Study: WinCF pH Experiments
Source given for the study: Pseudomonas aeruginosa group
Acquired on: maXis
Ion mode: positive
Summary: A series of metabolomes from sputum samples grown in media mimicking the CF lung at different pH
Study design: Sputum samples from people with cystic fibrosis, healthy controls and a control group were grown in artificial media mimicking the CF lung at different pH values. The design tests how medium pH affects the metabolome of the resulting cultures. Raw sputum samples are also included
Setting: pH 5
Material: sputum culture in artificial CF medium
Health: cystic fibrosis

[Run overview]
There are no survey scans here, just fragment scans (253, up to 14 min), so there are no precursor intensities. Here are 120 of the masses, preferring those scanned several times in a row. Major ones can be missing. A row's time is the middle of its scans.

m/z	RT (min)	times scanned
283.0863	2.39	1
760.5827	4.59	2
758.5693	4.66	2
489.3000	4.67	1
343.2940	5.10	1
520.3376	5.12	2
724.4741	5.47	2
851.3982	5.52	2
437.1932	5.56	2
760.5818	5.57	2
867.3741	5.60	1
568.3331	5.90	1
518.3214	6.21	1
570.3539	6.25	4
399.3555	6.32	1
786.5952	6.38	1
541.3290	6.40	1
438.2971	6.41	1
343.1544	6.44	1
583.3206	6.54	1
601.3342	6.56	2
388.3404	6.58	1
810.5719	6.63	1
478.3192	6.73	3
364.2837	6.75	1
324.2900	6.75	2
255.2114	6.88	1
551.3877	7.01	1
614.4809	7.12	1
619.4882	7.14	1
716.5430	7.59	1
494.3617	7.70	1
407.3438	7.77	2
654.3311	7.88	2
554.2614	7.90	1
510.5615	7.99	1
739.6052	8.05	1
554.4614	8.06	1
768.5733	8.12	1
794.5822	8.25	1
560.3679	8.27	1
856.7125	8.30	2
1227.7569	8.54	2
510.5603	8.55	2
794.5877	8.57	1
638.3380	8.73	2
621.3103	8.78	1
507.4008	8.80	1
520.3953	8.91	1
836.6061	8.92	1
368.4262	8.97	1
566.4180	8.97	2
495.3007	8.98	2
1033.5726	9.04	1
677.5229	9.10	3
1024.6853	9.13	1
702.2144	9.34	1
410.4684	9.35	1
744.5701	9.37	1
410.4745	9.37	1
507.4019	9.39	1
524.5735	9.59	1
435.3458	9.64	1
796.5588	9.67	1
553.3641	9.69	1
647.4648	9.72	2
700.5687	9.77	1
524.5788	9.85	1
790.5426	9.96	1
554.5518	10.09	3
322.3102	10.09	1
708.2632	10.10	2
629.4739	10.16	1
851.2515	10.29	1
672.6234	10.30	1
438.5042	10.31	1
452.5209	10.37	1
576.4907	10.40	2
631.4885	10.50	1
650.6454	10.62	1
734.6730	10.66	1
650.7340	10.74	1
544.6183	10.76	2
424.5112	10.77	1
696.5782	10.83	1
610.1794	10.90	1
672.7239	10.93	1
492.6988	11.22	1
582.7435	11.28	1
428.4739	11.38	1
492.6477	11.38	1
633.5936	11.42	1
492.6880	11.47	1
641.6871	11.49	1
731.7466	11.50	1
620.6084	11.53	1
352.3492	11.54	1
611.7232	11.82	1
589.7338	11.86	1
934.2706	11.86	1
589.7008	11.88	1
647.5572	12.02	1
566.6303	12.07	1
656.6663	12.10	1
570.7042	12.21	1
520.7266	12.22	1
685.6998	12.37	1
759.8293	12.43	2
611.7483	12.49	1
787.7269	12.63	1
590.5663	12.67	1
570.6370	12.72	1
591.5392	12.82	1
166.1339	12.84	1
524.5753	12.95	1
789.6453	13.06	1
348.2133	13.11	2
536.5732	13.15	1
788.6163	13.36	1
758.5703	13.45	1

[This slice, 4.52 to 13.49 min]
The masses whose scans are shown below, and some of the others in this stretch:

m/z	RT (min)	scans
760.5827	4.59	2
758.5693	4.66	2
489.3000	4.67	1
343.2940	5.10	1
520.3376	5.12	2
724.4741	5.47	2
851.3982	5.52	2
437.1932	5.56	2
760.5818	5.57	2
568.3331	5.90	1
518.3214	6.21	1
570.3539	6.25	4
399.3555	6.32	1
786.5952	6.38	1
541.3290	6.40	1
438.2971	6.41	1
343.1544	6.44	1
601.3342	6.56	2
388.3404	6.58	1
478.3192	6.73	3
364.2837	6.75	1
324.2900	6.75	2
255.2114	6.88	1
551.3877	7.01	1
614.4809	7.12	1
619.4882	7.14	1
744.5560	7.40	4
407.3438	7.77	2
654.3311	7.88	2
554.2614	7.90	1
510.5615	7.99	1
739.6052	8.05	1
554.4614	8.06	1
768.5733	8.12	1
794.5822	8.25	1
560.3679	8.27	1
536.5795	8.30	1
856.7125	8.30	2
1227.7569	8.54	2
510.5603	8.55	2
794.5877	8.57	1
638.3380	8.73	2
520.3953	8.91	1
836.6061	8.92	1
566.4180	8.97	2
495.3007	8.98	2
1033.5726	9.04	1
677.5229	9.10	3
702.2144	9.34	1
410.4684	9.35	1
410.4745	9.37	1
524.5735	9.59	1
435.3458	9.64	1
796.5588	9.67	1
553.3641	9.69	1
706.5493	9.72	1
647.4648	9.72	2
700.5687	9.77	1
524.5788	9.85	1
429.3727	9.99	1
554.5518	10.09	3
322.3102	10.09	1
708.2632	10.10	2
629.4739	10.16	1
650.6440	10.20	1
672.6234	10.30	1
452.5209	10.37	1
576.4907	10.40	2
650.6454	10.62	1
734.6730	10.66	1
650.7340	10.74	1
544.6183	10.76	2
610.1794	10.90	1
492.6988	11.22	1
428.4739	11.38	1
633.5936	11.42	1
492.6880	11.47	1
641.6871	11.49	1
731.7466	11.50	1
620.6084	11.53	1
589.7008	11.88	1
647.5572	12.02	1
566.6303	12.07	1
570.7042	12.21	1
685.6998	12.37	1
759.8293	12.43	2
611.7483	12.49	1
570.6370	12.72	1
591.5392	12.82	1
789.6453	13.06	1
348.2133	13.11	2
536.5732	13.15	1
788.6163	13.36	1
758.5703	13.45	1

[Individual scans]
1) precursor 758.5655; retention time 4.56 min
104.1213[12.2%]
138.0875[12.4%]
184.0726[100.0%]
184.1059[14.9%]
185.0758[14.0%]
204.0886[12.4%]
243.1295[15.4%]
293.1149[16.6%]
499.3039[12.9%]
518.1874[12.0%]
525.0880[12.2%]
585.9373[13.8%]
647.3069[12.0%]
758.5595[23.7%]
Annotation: PC 34:2, C42H80NO8P, [M+H]+; phosphatidylcholine by its class-specific fragments.
Peaks: 184.0726 = C5H15NO4P+; 499.3039 = C26H46NO6P+•; 758.5595 = C42H81NO8P+ (precursor)

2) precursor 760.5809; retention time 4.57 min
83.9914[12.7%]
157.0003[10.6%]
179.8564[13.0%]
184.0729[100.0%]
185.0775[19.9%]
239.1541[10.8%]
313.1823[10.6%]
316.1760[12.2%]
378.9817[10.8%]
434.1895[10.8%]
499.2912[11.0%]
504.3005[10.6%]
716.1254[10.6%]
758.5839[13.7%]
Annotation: Lipid: PC 34:1 (C42H82NO8P, [M+H]+).
Peaks: 157.0003 = C5H3NO5+•; 184.0729 = C5H15NO4P+

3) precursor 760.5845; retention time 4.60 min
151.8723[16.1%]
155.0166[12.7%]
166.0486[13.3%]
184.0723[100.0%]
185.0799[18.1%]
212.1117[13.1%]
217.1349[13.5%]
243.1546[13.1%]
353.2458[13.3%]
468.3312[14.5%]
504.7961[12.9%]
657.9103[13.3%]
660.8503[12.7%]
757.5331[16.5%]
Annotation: Lipid: PC 34:1 (C42H82NO8P, [M+H]+).
Peaks: 166.0486 = C8H8NO3+; 184.0723 = C5H15NO4P+; 185.0799 = C9H13O4+

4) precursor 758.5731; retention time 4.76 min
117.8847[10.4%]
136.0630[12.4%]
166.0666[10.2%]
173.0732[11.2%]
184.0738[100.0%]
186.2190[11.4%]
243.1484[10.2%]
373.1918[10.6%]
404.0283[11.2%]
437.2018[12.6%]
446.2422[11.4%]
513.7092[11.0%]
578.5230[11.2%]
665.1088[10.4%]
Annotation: phosphatidylcholine; PC 34:2; C42H80NO8P; [M+H]+.
Peaks: 184.0738 = C5H15NO4P+; 373.1918 = C22H30O3P+; 446.2422 = C22H39O7P+•; 578.5230 = C33H73NO4P+ (loss of C9H8O4)

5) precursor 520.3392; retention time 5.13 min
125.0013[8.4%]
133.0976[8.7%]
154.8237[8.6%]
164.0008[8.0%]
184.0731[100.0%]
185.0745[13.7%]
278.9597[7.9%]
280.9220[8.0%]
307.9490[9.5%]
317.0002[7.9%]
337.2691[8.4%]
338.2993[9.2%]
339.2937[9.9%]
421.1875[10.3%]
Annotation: Level 3: LPC 18:2 | C26H50NO7P | [M+H]+.
Peaks: 184.0731 = C5H15NO4P+

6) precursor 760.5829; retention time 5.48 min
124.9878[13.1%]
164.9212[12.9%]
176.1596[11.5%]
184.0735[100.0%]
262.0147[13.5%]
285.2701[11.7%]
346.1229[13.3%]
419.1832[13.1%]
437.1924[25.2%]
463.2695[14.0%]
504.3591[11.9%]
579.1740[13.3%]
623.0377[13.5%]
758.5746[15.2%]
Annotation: [M+H]+ of PC 34:1, C42H82NO8P (rule-based lipid annotation). Only the total of carbons and double bonds is known.
Peaks: 184.0735 = C5H15NO4P+

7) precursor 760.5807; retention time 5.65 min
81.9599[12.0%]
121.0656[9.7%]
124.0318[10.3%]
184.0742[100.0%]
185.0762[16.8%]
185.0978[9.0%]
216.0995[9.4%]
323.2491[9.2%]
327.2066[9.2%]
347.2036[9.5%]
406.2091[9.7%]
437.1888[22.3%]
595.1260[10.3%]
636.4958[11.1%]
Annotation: Lipid: PC 34:1 (C42H82NO8P, [M+H]+).
Peaks: 121.0656 = C8H9O+; 184.0742 = C5H15NO4P+; 216.0995 = C6H19NO5P+; 327.2066 = C18H32O3P+; 636.4958 = C34H71NO7P+ (loss of C8H12O)

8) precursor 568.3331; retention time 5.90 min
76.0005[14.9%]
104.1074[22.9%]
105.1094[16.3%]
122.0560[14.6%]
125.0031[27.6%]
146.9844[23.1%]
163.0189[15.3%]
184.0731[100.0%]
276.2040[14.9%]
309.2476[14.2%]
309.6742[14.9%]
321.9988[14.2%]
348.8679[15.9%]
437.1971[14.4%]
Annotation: Small ions: 104.1074 C5H14NO+. Possible markers: 104.1074 (choline).

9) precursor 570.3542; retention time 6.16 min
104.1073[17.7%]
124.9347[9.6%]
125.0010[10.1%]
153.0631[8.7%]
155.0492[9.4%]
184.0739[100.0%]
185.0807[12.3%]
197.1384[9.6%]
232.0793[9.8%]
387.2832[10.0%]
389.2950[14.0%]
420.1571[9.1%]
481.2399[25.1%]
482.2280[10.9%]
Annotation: lysophosphatidylcholine; LPC 22:5; C30H52NO7P; [M+H]+.
Peaks: 104.1073 = C5H14NO+; 155.0492 = C11H7O+; 184.0739 = C5H15NO4P+; 185.0807 = C9H13O4+

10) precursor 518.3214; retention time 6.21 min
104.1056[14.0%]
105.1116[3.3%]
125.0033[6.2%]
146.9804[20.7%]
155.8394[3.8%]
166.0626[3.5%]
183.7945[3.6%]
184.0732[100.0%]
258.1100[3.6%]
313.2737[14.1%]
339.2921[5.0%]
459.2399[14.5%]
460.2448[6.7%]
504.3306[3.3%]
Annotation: Ion formula C24H50NNaO7P+; adduct and structure open. (p = 1.00). Class: Glycerophospholipids.
Peaks: 313.2737 = C19H37O3+

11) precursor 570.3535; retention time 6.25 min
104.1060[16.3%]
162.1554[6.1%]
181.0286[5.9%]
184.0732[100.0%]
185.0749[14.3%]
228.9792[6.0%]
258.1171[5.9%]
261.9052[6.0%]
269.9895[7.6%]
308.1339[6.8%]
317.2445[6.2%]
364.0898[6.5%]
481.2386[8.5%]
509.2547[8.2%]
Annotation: Fragments are those of a lysophosphatidylcholine. Mass fits LPC 22:5, C30H52NO7P, as [M+H]+. The chain is known only by its carbons and double bonds.
Peaks: 104.1060 = C5H14NO+; 184.0732 = C5H15NO4P+

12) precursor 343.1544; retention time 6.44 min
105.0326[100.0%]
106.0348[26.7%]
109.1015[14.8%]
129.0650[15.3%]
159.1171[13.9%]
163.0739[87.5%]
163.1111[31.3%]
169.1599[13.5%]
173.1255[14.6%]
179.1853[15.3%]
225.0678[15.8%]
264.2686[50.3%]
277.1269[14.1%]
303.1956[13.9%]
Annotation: Tentatively Di(propylene glycol) dibenzoate, CC(COCC(C)OC(=O)c1ccccc1)OC(=O)c1ccccc1 or a related isomer (C20H22O5, [M+H]+). Much of the strong signal is not assigned to this ion.

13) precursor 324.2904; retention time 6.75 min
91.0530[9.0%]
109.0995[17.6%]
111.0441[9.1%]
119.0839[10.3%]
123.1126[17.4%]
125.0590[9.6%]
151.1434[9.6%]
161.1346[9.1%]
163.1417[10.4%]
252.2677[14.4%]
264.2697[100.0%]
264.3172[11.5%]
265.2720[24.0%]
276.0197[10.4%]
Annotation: Ion formula C20H38NO2+; adduct and structure open. (p = 0.92).
Peaks: 111.0441 = C6H7O2+; 125.0590 = C7H9O2+ (loss of C13H29N); 252.2677 = C17H34N+ (loss of C3H4O2); 264.2697 = C18H34N+ (loss of C2H4O2)

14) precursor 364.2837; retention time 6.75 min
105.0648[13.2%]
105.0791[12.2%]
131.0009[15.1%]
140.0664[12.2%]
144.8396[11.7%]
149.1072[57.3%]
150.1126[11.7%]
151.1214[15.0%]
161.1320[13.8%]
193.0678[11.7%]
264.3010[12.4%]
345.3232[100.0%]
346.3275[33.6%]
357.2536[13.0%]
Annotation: Small ions: 161.1320 C12H17+, 149.1072 C9H13N2+, 105.0648 C3H9N2O2+.

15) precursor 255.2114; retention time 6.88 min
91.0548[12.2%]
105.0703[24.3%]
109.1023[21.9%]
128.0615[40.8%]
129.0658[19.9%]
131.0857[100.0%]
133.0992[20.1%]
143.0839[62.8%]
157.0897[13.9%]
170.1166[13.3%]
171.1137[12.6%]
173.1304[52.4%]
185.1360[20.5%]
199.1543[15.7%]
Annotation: Tentative composition C19H27+. Much of the strong signal is not assigned to this ion.

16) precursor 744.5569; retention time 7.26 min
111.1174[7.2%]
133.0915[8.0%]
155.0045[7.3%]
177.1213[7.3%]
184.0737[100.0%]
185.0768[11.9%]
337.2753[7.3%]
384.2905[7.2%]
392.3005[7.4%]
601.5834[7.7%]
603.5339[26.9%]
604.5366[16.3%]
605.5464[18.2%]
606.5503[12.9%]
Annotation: Ion formula C41H79NO8P+; adduct and structure open. (p = 0.92). Class: Glycerophospholipids. This scan alone may not settle the call.
Peaks: 111.1174 = C8H15+; 184.0737 = C5H15NO4P+; 384.2905 = C25H38NO2+; 603.5339 = C39H71O4+ (loss of C2H8NO4P); 605.5464 = C39H73O4+ (loss of C2H6NO4P)

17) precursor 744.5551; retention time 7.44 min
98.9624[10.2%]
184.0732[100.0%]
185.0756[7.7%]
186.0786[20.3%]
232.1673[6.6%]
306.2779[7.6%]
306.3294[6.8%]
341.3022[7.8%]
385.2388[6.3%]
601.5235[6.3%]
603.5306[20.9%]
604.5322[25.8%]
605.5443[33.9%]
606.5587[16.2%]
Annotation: Tentative composition C41H79NO8P+. (p = 0.74). Class: Glycerophospholipids.
Peaks: 184.0732 = C5H15NO4P+; 306.2779 = C20H36NO+; 385.2388 = C24H33O4+; 603.5306 = C39H71O4+ (loss of C2H8NO4P); 604.5322 = C38H70NO4+ (loss of C3H9O4P)

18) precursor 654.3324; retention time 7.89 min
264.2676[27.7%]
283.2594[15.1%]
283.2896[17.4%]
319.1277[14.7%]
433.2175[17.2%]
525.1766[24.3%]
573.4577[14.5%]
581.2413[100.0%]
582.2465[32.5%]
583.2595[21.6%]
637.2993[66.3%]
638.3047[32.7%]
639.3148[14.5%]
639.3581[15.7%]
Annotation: Tentative composition C33H54NO8P2+. The call may need more than this one scan.

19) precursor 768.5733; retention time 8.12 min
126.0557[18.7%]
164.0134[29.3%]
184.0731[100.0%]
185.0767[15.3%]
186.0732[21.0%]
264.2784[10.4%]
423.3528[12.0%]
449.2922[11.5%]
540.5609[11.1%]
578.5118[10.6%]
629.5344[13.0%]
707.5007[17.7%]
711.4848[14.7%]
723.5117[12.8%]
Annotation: Neutral losses: C2H7N to 723.5117. Small ions: 126.0557 C6H8NO2+.

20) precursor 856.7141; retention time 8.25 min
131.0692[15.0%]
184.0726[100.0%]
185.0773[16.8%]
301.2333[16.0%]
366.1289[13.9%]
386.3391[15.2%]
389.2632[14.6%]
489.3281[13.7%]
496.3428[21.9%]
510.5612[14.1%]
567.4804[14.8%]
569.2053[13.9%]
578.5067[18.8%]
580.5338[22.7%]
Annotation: Level 3: PC O-42:2 | C50H98NO7P | [M+H]+.
Peaks: 131.0692 = C6H11O3+; 184.0726 = C5H15NO4P+; 510.5612 = C34H72NO+

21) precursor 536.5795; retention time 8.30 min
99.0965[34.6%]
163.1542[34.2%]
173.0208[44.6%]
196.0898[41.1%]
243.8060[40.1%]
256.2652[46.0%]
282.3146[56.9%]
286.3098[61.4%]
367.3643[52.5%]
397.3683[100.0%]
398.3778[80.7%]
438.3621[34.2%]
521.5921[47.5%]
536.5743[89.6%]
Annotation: Small ions: 163.1542 C6H19N4O+.

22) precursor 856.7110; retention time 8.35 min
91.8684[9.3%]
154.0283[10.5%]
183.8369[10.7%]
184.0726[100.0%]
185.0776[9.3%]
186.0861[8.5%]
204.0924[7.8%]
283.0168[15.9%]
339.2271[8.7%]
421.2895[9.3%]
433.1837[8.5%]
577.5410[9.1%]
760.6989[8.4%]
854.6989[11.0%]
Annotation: Level 3: PC O-42:2 | C50H98NO7P | [M+H]+.
Peaks: 184.0726 = C5H15NO4P+; 339.2271 = C16H36O5P+

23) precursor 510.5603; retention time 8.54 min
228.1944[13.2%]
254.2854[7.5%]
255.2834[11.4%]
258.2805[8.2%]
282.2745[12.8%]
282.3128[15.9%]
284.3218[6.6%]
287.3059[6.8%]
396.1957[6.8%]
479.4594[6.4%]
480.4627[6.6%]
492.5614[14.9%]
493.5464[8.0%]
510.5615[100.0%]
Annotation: Tentative composition C34H72NO+.

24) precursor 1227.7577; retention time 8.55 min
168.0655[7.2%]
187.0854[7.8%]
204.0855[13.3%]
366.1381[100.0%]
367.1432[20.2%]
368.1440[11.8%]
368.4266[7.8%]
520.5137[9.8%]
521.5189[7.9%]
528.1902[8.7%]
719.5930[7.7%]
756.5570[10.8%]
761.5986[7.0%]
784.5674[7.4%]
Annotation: Tentative composition C60H111N2O23+. (p = 0.84).
Candidates for C60H110N2O23 [M+H]+, with the chance of each: Gb4Cer d18:1/16:0, CCCCCCCCCCCCCC=CC(O)C(COC1OC(CO)C(OC2OC(CO)C(OC3OC(CO)C(O)C(OC4OC(CO)C(O)C(O)C4NC(C)=O)C3O)C(O)C2O)C(O)C1O)NC(=O)CCCCCCCCCCCCCCC (0.13); GA1 d18:1/16:0, CCCCCCCCCCCCCC=CC(O)C(COC1OC(CO)C(OC2OC(CO)C(OC3OC(CO)C(O)C(OC4OC(CO)C(O)C(O)C4O)C3NC(C)=O)C(O)C2O)C(O)C1O)NC(=O)CCCCCCCCCCCCCCC (0.10); GA1 d18:0/28:5, CCCCCCC=CCCCCCCCC(=O)NC(COC1OC(CO)C(OC2OC(CO)C(OC3OC(CO)C(O)C(OC4OC(CO)C(O)C(O)C4O)C3NC(C)=O)C(O)C2O)C(O)C1O)C(O)CCCCCCCCCCCCCCC (0.08); GA1 d20:0/14:1, CCCCC=CCCCCCCCC(=O)NC(COC1OC(CO)C(OC2OC(CO)C(OC3OC(CO)C(O)C(OC4OC(CO)C(O)C(O)C4O)C3NC(C)=O)C(O)C2O)C(O)C1O)C(O)CCCCCCCCCCCCCCCCC (0.08); GA1 d18:0/32:6, CCCCCCCCCC=CCCCCC(=O)NC(COC1OC(CO)C(OC2OC(CO)C(OC3OC(CO)C(O)C(OC4OC(CO)C(O)C(O)C4O)C3NC(C)=O)C(O)C2O)C(O)C1O)C(O)CCCCCCCCCCCCCCC (0.07); other (0.54)
Peaks: 168.0655 = C8H10NO3+; 187.0854 = C11H11N2O+; 204.0855 = C8H14NO5+; 366.1381 = C14H24NO10+; 368.4266 = C25H54N+; 719.5930 = C43H79N2O6+

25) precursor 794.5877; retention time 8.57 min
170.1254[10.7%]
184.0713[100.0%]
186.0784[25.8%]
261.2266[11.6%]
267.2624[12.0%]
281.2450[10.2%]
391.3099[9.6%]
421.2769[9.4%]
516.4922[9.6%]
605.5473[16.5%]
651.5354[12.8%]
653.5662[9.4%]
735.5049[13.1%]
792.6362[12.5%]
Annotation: Unknown.

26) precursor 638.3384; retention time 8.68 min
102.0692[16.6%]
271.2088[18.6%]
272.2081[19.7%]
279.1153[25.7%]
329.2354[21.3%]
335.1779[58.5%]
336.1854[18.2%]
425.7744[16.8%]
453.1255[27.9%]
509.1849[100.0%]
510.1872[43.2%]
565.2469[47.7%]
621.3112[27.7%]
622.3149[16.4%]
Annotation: Tentative composition C33H54NO7P2+. This ion alone may not settle the call. (p = 0.78).
Peaks: 329.2354 = C15H39O3P2+; 509.1849 = C25H35O7P2+ (loss of C8H19N); 565.2469 = C29H43O7P2+ (loss of C4H11N); 621.3112 = C33H51O7P2+ (loss of NH3); 622.3149 = C33H52O7P2+•

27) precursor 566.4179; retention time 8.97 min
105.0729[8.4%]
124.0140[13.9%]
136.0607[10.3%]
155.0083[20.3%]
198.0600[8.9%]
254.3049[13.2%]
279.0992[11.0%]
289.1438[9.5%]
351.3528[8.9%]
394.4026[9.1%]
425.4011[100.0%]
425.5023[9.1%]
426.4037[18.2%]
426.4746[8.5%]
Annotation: Lipid: LPE 24:0 (C29H60NO7P, [M+H]+).
Peaks: 136.0607 = C4H10NO4+; 279.0992 = C11H20O6P+; 394.4026 = C26H52NO+ (loss of C3H9O6P); 425.4011 = C27H53O3+ (loss of C2H8NO4P)

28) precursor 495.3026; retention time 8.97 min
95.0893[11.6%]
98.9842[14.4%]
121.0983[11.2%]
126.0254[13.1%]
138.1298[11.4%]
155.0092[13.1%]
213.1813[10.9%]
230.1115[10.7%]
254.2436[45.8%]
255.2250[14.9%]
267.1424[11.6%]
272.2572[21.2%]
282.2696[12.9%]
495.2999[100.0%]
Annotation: Tentative composition C29H45NaO3P+. This ion alone may not settle the call. Much of the strong signal is not assigned to this ion.

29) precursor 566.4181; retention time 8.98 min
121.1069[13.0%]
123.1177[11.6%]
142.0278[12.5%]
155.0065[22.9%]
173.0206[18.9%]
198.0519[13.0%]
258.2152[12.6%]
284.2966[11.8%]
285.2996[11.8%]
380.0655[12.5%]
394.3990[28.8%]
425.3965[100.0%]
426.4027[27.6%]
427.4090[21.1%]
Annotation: [M+H]+ of LPE 24:0, C29H60NO7P (rule-based lipid annotation).
Peaks: 123.1177 = C9H15+; 173.0206 = C3H10O6P+; 198.0519 = C5H13NO5P+; 425.3965 = C27H53O3+ (loss of C2H8NO4P)

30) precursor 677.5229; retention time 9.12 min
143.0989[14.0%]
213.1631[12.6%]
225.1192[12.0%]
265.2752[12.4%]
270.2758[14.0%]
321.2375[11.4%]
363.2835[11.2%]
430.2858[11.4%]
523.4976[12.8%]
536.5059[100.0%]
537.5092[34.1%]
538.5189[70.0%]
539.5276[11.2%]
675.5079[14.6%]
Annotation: Neutral losses: C2H8NO4P to 536.5059. Tentative formulas, best first: C36H74N2O7P+ 0.08.

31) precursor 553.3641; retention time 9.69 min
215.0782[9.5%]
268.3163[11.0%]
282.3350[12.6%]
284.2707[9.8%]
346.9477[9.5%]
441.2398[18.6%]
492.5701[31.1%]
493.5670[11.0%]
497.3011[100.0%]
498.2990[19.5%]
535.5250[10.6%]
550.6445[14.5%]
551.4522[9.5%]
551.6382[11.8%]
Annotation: Neutral losses: C4H8 to 497.3011.

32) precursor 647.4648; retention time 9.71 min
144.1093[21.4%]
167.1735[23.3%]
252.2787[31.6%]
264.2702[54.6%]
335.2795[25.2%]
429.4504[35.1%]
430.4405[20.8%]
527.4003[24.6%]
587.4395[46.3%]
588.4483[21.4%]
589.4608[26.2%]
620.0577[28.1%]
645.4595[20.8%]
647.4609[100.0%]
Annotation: Tentative composition C35H68O8P+. This ion alone may not settle the call.

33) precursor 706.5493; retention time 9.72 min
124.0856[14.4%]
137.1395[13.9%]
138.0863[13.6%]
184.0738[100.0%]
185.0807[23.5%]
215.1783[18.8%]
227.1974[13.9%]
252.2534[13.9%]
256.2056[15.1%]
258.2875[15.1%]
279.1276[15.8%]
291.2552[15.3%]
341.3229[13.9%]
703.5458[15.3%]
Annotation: Tentative formulas, best first: C37H77N3O7P+ 0.09.

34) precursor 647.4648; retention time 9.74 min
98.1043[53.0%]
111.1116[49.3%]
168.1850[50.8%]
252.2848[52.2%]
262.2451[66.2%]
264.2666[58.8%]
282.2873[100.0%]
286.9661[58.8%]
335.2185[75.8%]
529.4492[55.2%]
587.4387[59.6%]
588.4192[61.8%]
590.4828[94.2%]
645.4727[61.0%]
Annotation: Tentative composition C35H68O8P+. This ion alone may not settle the call. Much of the strong signal is not assigned to this ion.

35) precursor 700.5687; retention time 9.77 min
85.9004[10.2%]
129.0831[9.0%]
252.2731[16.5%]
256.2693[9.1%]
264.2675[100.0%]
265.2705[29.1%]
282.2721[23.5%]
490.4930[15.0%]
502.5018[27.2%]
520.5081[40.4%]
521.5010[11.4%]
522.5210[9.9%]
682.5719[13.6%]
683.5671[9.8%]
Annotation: HexCer 18:1;O2/16:0, C40H77NO8, [M+H]+; hexosylceramide by its class-specific fragments.
Peaks: 264.2675 = C18H34N+; 520.5081 = C34H66NO2+ (loss of C6H12O6); 522.5210 = C34H68NO2+ (loss of C6H10O6)

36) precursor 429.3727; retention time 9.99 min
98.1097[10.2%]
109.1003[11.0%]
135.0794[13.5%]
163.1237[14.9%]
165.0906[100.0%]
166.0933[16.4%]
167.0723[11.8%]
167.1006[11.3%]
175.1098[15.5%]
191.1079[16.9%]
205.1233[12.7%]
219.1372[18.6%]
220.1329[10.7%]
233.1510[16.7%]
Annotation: Ion formula C29H49O2+; adduct and structure open. (p = 0.96).
Peaks: 109.1003 = C8H13+; 135.0794 = C9H11O+; 165.0906 = C10H13O2+; 205.1233 = C13H17O2+; 219.1372 = C14H19O2+

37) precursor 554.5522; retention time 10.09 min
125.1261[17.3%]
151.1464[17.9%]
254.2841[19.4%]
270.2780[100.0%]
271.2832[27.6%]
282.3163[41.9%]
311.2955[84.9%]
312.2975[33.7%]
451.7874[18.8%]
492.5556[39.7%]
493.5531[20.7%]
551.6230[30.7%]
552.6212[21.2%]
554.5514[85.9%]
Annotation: Tentative composition C35H72NO3+. Much of the strong signal is not assigned to this ion.

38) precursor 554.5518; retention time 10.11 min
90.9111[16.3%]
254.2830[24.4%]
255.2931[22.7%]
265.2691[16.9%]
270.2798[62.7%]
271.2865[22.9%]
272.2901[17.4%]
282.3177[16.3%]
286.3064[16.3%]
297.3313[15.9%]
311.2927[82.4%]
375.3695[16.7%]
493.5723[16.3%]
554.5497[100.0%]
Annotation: Tentative composition C35H72NO3+.

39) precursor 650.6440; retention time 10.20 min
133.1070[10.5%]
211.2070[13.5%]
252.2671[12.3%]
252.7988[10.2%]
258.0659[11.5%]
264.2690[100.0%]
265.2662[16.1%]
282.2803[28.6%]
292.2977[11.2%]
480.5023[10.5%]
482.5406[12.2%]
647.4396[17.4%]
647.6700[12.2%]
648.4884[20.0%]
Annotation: Level 3: Cer 18:1;O2/24:0 | C42H83NO3 | [M+H]+.
Peaks: 252.2671 = C17H34N+; 264.2690 = C18H34N+; 282.2803 = C18H36NO+; 292.2977 = C20H38N+

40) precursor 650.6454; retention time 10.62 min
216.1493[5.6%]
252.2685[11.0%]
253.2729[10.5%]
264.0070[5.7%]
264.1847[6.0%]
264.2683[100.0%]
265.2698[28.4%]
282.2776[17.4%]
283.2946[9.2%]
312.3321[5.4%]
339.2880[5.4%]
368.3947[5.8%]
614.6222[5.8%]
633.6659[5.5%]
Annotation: Cer 18:1;O2/24:0, C42H83NO3, [M+H]+; ceramide by its class-specific fragments.
Peaks: 252.2685 = C17H34N+; 264.2683 = C18H34N+; 282.2776 = C18H36NO+; 339.2880 = C21H39O3+; 614.6222 = C42H80NO+ (loss of 2 H2O)

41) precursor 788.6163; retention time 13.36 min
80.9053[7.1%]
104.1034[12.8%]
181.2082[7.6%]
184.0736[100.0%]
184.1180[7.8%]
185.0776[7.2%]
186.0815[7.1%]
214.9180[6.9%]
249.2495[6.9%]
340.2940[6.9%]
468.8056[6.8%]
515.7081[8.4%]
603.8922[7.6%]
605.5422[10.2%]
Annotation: [M+H]+ of PC 36:1, C44H86NO8P (rule-based lipid annotation).
Peaks: 184.0736 = C5H15NO4P+

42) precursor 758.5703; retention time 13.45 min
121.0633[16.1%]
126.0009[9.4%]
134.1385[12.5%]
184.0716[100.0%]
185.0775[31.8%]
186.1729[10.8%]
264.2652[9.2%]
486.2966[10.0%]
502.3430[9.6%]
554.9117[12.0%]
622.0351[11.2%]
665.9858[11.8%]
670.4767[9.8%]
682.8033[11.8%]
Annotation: phosphatidylcholine; PC 34:2; C42H80NO8P; [M+H]+.
Peaks: 486.2966 = C25H45NO6P+; 670.4767 = C37H69NO7P+ (loss of C5H12O)

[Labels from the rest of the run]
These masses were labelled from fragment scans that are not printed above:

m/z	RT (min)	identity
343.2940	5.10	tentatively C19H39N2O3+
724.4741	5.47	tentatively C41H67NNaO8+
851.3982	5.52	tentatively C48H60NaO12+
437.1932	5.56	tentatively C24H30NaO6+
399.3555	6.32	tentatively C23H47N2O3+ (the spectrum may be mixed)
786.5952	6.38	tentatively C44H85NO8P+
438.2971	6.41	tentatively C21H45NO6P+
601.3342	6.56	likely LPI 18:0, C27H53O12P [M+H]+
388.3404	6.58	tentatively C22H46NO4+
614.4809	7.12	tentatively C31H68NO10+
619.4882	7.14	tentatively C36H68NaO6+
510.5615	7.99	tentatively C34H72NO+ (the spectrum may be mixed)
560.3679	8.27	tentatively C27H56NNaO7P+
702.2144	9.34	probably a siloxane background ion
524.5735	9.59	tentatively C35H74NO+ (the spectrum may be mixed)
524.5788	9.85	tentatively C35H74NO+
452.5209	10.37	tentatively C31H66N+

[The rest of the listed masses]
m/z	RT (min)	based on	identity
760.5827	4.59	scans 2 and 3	PC 34:1, C42H82NO8P [M+H]+
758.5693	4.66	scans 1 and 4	PC 34:2, C42H80NO8P [M+H]+
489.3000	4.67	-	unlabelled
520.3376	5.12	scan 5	LPC 18:2, C26H50NO7P [M+H]+
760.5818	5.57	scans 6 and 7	PC 34:1, C42H82NO8P [M+H]+
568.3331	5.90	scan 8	unlabelled
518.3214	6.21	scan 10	C24H50NNaO7P+
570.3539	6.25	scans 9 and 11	LPC 22:5, C30H52NO7P [M+H]+
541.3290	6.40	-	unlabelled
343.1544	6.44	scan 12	tentatively Di(propylene glycol) dibenzoate or an isomer, C20H22O5 [M+H]+ (the spectrum may be mixed), usually a lab contaminant
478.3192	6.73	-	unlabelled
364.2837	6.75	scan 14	unlabelled
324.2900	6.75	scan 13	C20H38NO2+
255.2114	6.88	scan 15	tentatively C19H27+ (the spectrum may be mixed)
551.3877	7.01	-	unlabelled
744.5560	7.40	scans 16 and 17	probably C41H79NO8P+
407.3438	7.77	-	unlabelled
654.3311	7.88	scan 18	tentatively C33H54NO8P2+
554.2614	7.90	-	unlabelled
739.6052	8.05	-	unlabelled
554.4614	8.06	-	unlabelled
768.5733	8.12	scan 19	unlabelled
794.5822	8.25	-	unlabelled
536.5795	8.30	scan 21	unlabelled
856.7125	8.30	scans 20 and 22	PC O-42:2, C50H98NO7P [M+H]+
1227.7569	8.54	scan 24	tentatively C60H111N2O23+
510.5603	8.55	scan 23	tentatively C34H72NO+
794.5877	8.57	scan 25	unlabelled
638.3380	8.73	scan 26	tentatively C33H54NO7P2+
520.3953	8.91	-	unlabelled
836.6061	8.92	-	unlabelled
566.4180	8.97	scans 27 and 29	LPE 24:0, C29H60NO7P [M+H]+
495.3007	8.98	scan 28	tentatively C29H45NaO3P+ (the spectrum may be mixed)
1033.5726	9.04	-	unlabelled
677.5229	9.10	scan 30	unlabelled
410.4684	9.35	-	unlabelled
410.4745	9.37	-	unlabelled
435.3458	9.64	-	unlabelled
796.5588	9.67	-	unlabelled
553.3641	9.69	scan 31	unlabelled
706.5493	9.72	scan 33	unlabelled
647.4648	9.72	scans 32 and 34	tentatively C35H68O8P+
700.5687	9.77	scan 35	HexCer 18:1;O2/16:0, C40H77NO8 [M+H]+
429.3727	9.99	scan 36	C29H49O2+
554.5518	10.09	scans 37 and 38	tentatively C35H72NO3+ (the spectrum may be mixed)
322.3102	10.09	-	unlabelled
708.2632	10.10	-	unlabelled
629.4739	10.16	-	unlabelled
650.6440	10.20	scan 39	Cer 18:1;O2/24:0, C42H83NO3 [M+H]+
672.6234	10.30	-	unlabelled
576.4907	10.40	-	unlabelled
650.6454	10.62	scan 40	Cer 18:1;O2/24:0, C42H83NO3 [M+H]+
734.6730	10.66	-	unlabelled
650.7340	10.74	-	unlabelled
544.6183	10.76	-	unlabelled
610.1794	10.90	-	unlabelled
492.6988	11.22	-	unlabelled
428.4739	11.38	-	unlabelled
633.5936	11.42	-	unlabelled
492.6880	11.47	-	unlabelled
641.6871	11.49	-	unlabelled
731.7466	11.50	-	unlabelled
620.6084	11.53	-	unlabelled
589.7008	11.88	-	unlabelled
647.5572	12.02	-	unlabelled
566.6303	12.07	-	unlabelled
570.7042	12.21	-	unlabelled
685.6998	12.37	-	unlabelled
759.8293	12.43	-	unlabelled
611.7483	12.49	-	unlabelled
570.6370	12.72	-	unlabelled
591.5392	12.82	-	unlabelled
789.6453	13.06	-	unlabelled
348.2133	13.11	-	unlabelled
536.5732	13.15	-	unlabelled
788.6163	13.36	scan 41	PC 36:1, C44H86NO8P [M+H]+
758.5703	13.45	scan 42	PC 34:2, C42H80NO8P [M+H]+